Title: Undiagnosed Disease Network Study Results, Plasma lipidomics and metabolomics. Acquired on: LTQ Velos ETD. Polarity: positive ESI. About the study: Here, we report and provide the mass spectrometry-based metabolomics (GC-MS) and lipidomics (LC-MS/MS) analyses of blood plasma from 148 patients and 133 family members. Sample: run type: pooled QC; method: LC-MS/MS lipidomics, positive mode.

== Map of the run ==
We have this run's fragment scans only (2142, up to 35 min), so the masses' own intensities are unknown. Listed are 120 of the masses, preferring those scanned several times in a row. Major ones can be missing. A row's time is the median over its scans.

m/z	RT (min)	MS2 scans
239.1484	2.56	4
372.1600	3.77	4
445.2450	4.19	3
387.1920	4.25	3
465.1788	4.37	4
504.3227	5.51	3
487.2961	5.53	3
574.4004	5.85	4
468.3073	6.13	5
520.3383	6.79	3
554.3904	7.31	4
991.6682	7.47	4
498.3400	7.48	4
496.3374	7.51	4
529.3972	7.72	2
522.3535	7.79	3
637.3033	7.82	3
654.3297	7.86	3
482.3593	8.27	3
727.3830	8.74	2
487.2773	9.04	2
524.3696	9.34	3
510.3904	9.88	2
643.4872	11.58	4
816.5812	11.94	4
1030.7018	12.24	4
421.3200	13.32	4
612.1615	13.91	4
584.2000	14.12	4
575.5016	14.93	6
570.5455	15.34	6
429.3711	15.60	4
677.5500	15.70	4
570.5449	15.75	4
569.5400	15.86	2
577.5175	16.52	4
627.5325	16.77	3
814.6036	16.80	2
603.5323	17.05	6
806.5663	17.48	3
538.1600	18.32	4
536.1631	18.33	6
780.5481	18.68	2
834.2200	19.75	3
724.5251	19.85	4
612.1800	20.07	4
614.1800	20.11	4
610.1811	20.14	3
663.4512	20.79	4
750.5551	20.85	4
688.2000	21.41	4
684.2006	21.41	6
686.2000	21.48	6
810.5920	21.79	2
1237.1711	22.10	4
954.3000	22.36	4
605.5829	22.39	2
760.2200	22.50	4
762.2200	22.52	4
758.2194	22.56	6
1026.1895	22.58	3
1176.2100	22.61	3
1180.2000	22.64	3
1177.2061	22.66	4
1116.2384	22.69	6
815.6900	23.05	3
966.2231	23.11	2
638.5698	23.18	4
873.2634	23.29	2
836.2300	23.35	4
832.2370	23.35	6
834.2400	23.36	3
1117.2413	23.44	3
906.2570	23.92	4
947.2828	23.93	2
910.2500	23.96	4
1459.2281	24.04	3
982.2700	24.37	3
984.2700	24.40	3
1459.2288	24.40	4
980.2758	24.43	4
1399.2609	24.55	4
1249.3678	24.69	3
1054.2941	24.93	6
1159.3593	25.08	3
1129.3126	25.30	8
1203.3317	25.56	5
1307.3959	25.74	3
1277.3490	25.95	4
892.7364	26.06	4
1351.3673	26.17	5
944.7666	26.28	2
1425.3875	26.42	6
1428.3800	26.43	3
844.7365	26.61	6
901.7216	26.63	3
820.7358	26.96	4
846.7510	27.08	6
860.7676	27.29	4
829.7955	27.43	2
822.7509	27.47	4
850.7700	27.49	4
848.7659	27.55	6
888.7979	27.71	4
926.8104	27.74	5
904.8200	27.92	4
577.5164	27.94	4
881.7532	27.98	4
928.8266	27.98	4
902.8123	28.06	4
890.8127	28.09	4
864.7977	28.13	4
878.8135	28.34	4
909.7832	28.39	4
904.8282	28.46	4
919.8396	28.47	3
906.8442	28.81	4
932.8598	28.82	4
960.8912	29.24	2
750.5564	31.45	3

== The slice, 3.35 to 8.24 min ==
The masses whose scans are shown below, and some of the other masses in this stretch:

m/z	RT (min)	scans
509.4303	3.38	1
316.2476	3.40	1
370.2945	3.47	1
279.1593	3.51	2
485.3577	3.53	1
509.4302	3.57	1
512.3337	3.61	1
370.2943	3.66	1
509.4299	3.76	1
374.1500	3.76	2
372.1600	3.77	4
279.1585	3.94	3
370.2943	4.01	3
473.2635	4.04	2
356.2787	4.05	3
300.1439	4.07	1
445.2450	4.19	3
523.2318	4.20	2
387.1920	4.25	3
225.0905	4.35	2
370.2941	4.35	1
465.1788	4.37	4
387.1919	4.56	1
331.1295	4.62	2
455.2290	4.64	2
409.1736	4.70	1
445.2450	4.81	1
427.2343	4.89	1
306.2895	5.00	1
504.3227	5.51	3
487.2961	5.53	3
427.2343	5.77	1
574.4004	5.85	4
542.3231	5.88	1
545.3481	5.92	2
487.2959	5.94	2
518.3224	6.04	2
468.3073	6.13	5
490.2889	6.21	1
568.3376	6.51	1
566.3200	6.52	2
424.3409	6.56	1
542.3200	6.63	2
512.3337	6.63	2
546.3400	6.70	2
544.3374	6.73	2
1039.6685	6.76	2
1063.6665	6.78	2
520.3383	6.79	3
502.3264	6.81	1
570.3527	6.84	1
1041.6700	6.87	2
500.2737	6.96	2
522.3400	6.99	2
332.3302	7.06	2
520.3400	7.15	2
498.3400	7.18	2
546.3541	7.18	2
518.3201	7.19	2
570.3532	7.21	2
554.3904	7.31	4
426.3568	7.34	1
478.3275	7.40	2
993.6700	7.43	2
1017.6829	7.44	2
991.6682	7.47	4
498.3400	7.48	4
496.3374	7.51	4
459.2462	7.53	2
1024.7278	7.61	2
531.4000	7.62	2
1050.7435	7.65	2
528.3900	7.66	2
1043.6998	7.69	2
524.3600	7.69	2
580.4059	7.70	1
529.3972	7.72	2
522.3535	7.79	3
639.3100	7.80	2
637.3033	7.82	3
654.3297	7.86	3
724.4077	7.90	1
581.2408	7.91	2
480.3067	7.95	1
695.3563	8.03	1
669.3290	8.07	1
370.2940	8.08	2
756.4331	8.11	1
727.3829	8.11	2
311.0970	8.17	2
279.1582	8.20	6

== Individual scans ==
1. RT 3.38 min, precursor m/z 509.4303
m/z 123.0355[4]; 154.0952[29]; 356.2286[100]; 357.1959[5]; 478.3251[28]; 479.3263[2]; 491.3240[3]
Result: Tentative composition C30H57N2O4+. This scan alone may not settle the call. Some main peaks are unassigned, so the spectrum may be mixed.

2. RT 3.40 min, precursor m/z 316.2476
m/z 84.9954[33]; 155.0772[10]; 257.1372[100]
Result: Tentative composition C17H34NO4+. This scan alone may not settle the call. Some main peaks are unassigned, so the spectrum may be mixed.

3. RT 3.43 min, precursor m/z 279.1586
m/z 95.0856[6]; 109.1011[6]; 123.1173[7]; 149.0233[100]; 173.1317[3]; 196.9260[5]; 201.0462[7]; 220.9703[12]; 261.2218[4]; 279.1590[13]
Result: Fragments: 149.0233 C8H5O3+, 123.1173 C9H15+, 109.1011 C8H13+, 95.0856 C7H11+. C16H23O4+; most likely C16H22O4 as [M+H]+. No structure assigned. Class: Benzene and substituted derivatives.

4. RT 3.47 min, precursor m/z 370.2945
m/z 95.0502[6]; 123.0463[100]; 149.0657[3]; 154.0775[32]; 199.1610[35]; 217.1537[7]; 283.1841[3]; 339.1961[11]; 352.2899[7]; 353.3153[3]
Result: Tentative composition C21H40NO4+. Some main peaks are unassigned, so the spectrum may be mixed.

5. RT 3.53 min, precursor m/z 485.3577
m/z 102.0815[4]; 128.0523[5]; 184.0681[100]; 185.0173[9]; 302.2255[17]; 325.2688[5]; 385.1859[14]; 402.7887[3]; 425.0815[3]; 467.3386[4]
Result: C26H49N2O6+; most likely C26H48N2O6 as [M+H]+. No structure assigned. This scan alone may not settle the call.
Chance of each structure for C26H48N2O6 [M+H]+: CC1(C)CC(OC(=O)CCC(=O)OC2CC(C)(C)N(CCO)C(C)(C)C2)CC(C)(C)N1CCO 40% | CCON1C(C)(C)CC(OC(=O)CCC(=O)OC2CC(C)(C)N(OCC)C(C)(C)C2)CC1(C)C 4% | something else 56%

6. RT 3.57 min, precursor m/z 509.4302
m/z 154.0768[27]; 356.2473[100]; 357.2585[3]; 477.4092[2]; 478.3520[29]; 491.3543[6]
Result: Tentative composition C30H57N2O4+. This scan alone may not settle the call.

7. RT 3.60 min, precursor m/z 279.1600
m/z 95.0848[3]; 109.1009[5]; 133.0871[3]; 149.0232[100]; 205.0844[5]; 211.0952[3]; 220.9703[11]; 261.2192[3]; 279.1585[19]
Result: Assigned product ions: 205.0844 C12H13O3+, 149.0232 C8H5O3+, 109.1009 C8H13+. C16H23O4+; most likely C16H22O4 as [M+H]+. No structure assigned. Class: Benzene and substituted derivatives.

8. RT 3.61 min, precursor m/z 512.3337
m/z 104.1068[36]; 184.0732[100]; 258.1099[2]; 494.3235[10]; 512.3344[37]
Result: Fragment formulas: 494.3235 C24H49NO7P+, 184.0732 C5H15NO4P+, 104.1068 C5H14NO+. A weak lead: LPC 16:0;O, C24H50NO8P, [M+H]+.

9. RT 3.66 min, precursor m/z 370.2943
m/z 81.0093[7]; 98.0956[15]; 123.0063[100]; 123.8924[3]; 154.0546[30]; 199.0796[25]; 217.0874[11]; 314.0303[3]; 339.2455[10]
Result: Tentative composition C21H40NO4+. This scan alone may not settle the call.

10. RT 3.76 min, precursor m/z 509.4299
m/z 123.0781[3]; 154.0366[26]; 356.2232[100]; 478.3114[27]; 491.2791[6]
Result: Tentative composition C30H57N2O4+. This scan alone may not settle the call.

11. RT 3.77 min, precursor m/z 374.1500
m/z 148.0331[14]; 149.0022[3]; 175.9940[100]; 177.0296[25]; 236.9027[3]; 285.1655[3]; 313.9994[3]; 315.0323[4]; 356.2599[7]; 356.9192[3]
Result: Tentative composition C19H21FN3O4+. This scan alone may not settle the call.

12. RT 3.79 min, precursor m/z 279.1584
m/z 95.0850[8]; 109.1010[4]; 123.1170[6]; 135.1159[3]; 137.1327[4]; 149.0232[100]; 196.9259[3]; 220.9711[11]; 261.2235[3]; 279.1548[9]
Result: Assigned product ions: 149.0232 C8H5O3+, 123.1170 C9H15+, 95.0850 C7H11+. C16H23O4+; most likely C16H22O4 as [M+H]+. No structure assigned. Class: Benzene and substituted derivatives.

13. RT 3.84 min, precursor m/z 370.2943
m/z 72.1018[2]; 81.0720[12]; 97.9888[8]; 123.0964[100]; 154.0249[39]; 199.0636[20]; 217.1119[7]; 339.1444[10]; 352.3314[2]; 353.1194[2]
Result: Tentative composition C21H40NO4+. This scan alone may not settle the call.

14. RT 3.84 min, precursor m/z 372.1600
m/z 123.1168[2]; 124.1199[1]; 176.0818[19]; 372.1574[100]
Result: Assigned ions: 176.0818 C9H10N3O+, 123.1168 C9H15+. [M+H]+ of C19H22ClN5O, probably Trazodone, O=c1n(CCCN2CCN(c3cccc(Cl)c3)CC2)nc2ccccn12. Class: Diazinanes.
Chance of each structure for C19H22ClN5O [M+H]+: Trazodone, O=c1n(CCCN2CCN(c3cccc(Cl)c3)CC2)nc2ccccn12 83% | something else 17%

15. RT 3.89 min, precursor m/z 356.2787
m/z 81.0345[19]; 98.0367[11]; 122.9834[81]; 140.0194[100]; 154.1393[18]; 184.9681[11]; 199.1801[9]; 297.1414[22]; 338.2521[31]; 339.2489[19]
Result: Tentative composition C20H38NO4+. This scan alone may not settle the call. Some main peaks are unassigned, so the spectrum may be mixed.

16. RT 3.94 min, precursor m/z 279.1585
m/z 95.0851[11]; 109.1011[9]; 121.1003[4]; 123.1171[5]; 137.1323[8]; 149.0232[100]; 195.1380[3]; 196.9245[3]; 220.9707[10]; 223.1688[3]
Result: Fragments: 149.0232 C8H5O3+, 137.1323 C10H17+, 109.1011 C8H13+, 95.0851 C7H11+. C16H23O4+; most likely C16H22O4 as [M+H]+. No structure assigned. Class: Benzene and substituted derivatives.

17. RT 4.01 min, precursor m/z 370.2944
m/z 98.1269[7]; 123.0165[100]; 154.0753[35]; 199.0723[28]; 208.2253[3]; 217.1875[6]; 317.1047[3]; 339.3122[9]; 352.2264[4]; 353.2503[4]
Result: Tentative composition C21H40NO4+. This scan alone may not settle the call. Some main peaks are unassigned, so the spectrum may be mixed.

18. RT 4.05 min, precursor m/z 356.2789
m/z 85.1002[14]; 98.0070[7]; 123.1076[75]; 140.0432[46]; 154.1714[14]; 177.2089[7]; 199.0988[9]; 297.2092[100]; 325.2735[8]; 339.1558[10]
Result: Tentative composition C20H38NO4+. Some main peaks are unassigned, so the spectrum may be mixed.

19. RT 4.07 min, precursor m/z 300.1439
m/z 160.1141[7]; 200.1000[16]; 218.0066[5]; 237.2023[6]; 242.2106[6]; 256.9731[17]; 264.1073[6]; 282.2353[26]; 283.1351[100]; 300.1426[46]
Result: Tentative composition C14H22NO6+. This scan alone may not settle the call. Some main peaks are unassigned, so the spectrum may be mixed.

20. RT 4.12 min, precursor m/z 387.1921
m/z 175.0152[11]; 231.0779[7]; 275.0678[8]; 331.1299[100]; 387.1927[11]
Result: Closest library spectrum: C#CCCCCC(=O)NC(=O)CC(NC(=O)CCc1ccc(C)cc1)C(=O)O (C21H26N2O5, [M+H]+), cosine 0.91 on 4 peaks; too weak to name it. Ranked ion formulas (unconfirmed): C19H32O6P+ 0.36. Mass differences fit C4H8 to 331.1299.

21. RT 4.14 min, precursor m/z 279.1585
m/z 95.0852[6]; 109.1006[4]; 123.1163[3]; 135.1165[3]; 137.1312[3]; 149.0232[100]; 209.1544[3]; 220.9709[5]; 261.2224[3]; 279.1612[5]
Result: Assigned product ions: 149.0232 C8H5O3+, 95.0852 C7H11+. Tentatively Dibutyl phthalate, CCCCOC(=O)c1ccccc1C(=O)OCCCC or a related isomer (C16H22O4, [M+H]+). Class: Benzene and substituted derivatives.

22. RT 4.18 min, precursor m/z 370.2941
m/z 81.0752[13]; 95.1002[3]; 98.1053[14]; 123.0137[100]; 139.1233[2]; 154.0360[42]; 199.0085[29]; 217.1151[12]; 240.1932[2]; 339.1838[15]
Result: Tentative composition C21H40NO4+. This scan alone may not settle the call. Some main peaks are unassigned, so the spectrum may be mixed.

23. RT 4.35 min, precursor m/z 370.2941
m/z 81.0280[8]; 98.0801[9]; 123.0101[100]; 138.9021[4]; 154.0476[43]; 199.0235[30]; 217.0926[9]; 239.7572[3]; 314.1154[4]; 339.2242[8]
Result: Tentative composition C21H40NO4+. This scan alone may not settle the call. Some main peaks are unassigned, so the spectrum may be mixed.

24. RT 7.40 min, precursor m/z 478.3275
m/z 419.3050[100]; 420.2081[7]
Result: Ion formula C24H49NO6P+; adduct and structure open. This scan alone may not settle the call.

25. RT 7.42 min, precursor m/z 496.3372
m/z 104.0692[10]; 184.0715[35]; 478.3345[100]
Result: Tentative composition C24H51NO7P+. Some main peaks are unassigned, so the spectrum may be mixed.

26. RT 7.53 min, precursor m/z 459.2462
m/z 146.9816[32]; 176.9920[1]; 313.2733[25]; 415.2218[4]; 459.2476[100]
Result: Fragment formulas: 313.2733 C19H37O3+, 146.9816 C2H5NaO4P+. Tentatively C=COP(=O)(O)OCC(O)COC(=O)CCCCCCCCCCCCCCC or a related isomer (C21H41O7P, [M+Na]+). Class: Glycerophospholipids.
Chance of each structure for C21H41O7P [M+Na]+: C=COP(=O)(O)OCC(O)COC(=O)CCCCCCCCCCCCCCC 25% | CCCCCCCCCCCCCCCC(=O)OCC(O)COP1(=O)OCCO1 (in silico) 10% | something else 65%

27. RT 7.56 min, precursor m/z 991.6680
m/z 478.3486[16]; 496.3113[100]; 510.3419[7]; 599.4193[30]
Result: Ion formula C48H101N2O14P2+; adduct and structure open. This scan alone may not settle the call.

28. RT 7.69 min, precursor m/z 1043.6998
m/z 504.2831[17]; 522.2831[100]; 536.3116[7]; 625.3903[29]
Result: Ion formula C52H105N2O14P2+; adduct and structure open. This scan alone may not settle the call. Some main peaks are unassigned, so the spectrum may be mixed.

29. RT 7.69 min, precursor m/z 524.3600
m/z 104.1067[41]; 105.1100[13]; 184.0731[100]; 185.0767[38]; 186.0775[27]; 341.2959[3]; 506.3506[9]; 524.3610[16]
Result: Tentative composition C26H53NO7P+. The selected precursor is its M+2 isotope peak.

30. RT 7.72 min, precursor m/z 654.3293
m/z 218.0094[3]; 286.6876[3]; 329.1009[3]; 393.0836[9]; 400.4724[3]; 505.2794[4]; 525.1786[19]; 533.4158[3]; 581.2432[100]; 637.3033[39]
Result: Assigned product ions: 637.3033 C33H51O8P2+, 581.2432 C29H43O8P2+. Tentative composition C33H54NO8P2+.
Chance of each structure for C33H50O8P2 [M+NH4]+: CC(C)(C)c1ccc(OP2(=O)OCC3(CO2)COP(=O)(Oc2ccc(C(C)(C)C)cc2C(C)(C)C)OC3)c(C(C)(C)C)c1 33% | something else 67%

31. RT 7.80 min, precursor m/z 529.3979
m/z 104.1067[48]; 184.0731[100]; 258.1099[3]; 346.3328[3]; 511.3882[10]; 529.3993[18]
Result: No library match. Ranked ion formulas (unconfirmed): C25H58N2O7P+ 0.17. Mass differences fit H2O to 511.3882. Low-mass fragments fit 104.1067 C5H14NO+. Often a marker: 104.1067 (choline); isomers are possible.

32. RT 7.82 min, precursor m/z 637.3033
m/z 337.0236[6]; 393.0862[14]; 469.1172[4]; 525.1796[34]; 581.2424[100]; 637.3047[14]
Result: Tentative composition C33H51O8P2+. This ion alone may not settle the call.

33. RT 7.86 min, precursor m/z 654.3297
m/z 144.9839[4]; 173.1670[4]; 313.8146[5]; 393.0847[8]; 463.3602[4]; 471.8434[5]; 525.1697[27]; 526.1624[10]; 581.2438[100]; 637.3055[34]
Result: Peaks explained: 637.3055 C33H51O8P2+, 581.2438 C29H43O8P2+, 393.0847 C15H23O8P2+. Tentative composition C33H54NO8P2+.
Chance of each structure for C33H50O8P2 [M+NH4]+: CC(C)(C)c1ccc(OP2(=O)OCC3(CO2)COP(=O)(Oc2ccc(C(C)(C)C)cc2C(C)(C)C)OC3)c(C(C)(C)C)c1 33% | something else 67%

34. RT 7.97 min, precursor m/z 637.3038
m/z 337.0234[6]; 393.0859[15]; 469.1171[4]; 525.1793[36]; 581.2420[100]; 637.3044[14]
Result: Tentative composition C33H51O8P2+. This ion alone may not settle the call.

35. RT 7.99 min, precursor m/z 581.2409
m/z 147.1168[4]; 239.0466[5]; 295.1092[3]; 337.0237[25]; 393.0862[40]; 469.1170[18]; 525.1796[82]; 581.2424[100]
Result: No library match. Formula: undetermined. Mass differences fit C4H8 to 525.1796. Low-mass fragments fit 147.1168 C11H15+.

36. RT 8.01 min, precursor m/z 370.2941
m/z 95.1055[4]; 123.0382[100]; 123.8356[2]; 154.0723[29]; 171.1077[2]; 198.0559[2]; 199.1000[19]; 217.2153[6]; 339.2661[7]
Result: Tentative composition C21H40NO4+. This scan alone may not settle the call. Some main peaks are unassigned, so the spectrum may be mixed.

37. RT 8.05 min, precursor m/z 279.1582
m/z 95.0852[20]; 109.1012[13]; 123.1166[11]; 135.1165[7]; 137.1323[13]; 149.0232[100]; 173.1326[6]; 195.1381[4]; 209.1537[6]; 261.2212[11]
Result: C16H23O4+; most likely C16H22O4 as [M+H]+. No structure assigned. Class: Benzene and substituted derivatives.

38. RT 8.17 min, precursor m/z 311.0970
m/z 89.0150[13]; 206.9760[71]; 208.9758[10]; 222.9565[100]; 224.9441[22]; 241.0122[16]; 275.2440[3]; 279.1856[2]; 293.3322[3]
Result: Reads as siloxane background ion. This scan alone may not settle the call.

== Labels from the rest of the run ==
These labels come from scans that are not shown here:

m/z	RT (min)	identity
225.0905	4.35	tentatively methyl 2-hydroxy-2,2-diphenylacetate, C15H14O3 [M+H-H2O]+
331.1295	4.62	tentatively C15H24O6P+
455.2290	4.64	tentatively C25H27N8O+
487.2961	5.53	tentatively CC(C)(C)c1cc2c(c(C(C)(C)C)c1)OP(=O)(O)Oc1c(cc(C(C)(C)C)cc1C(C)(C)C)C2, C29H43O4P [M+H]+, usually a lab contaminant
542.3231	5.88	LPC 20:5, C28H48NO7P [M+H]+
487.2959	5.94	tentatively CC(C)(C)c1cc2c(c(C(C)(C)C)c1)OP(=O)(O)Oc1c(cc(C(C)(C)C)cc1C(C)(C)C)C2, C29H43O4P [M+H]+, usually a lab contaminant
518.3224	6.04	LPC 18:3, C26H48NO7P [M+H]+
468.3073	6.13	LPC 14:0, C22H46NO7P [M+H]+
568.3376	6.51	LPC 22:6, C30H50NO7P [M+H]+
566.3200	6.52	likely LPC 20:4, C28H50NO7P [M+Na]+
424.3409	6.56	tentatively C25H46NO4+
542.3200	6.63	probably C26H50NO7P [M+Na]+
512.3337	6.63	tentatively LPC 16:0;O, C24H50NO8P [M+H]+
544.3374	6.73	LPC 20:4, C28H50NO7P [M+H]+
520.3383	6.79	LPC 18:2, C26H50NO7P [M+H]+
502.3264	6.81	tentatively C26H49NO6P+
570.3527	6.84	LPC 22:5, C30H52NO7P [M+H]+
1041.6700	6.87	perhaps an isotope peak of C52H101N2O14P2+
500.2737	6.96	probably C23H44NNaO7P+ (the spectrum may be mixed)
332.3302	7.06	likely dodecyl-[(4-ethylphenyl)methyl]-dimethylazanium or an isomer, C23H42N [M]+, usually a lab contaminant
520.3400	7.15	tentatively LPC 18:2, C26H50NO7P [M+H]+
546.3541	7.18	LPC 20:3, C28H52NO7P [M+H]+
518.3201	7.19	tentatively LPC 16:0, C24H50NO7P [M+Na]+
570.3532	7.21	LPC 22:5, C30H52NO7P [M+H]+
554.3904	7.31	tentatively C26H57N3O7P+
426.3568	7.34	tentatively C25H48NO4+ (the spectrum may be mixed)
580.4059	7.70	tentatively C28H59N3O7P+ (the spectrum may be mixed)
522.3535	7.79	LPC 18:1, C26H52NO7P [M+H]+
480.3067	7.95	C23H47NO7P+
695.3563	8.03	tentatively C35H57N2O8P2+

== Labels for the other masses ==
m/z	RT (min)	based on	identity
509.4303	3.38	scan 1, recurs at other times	tentatively C30H57N2O4+ (the spectrum may be mixed) (perhaps background, or a peak's tail)
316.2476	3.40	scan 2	tentatively C17H34NO4+ (the spectrum may be mixed)
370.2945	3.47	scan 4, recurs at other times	tentatively C21H40NO4+ (the spectrum may be mixed) (perhaps background, or a peak's tail)
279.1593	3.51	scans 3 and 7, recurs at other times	probably C16H22O4 [M+H]+ (perhaps background, or a peak's tail)
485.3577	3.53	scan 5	probably C26H48N2O6 [M+H]+
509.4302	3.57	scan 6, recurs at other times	tentatively C30H57N2O4+ (perhaps background, or a peak's tail)
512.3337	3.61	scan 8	tentatively LPC 16:0;O, C24H50NO8P [M+H]+
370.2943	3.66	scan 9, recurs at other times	tentatively C21H40NO4+ (perhaps background, or a peak's tail)
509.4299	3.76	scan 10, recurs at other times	tentatively C30H57N2O4+ (perhaps background, or a peak's tail)
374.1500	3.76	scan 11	tentatively C19H21FN3O4+
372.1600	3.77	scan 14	likely Trazodone, C19H22ClN5O [M+H]+
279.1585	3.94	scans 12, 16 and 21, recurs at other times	tentatively Dibutyl phthalate or an isomer, C16H22O4 [M+H]+, usually a lab contaminant (perhaps background, or a peak's tail)
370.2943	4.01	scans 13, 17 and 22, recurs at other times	tentatively C21H40NO4+ (perhaps background, or a peak's tail)
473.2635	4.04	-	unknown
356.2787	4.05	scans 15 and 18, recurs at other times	tentatively C20H38NO4+ (the spectrum may be mixed) (perhaps background, or a peak's tail)
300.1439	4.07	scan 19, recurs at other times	tentatively C14H22NO6+ (the spectrum may be mixed) (perhaps background, or a peak's tail)
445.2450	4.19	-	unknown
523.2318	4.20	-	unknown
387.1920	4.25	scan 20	unknown
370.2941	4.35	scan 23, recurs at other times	tentatively C21H40NO4+ (the spectrum may be mixed) (perhaps background, or a peak's tail)
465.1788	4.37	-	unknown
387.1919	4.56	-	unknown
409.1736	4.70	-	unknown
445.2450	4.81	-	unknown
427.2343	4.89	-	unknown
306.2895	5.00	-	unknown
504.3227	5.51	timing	probably [M+NH4]+ of the molecule that gives 487.2961 (C29H43O4P), usually a lab contaminant
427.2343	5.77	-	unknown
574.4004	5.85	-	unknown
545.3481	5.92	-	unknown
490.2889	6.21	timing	probably [M+Na]+ of the molecule that gives 468.3073 (LPC 14:0)
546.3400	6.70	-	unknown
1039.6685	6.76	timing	probably [2M+H]+ of the molecule that gives 520.3383 (LPC 18:2)
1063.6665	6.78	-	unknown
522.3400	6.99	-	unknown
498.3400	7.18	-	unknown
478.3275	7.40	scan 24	probably C24H49NO6P+
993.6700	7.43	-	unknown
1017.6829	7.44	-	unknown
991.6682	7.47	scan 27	probably C48H101N2O14P2+
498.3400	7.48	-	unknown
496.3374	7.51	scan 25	tentatively C24H51NO7P+ (the spectrum may be mixed)
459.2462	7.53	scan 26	tentatively C=COP(=O)(O)OCC(O)COC(=O)CCCCCCCCCCCCCCC or an isomer, C21H41O7P [M+Na]+
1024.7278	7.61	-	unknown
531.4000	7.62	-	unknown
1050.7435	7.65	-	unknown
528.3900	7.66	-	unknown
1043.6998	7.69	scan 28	probably C52H105N2O14P2+ (the spectrum may be mixed)
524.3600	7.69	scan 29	perhaps an isotope peak of C26H53NO7P+
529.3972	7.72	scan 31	unknown
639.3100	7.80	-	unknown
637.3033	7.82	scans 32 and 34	tentatively C33H51O8P2+
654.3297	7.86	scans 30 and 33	tentatively C33H54NO8P2+
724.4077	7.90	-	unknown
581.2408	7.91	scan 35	unknown
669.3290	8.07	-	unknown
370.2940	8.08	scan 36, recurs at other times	tentatively C21H40NO4+ (the spectrum may be mixed) (perhaps background, or a peak's tail)
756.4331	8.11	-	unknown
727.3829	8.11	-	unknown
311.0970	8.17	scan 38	probably a siloxane background ion
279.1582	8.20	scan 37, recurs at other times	probably C16H22O4 [M+H]+ (perhaps background, or a peak's tail)

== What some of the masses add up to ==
- At 5.53 min, 2 masses probably come from one molecule, tentatively CC(C)(C)c1cc2c(c(C(C)(C)C)c1)OP(=O)(O)Oc1c(cc(C(C)(C)C)cc1C(C)(C)C)C2 (C29H43O4P), usually a lab contaminant: 487.2961 [M+H]+ and 504.3227 [M+NH4]+.
- At 6.13 min, 2 masses probably come from one molecule, LPC 14:0 (C22H46NO7P): 468.3073 [M+H]+ and 490.2889 [M+Na]+.
- At 6.79 min, 2 masses probably come from one molecule, LPC 18:2 (C26H50NO7P): 520.3383 [M+H]+ and 1039.6685 [2M+H]+.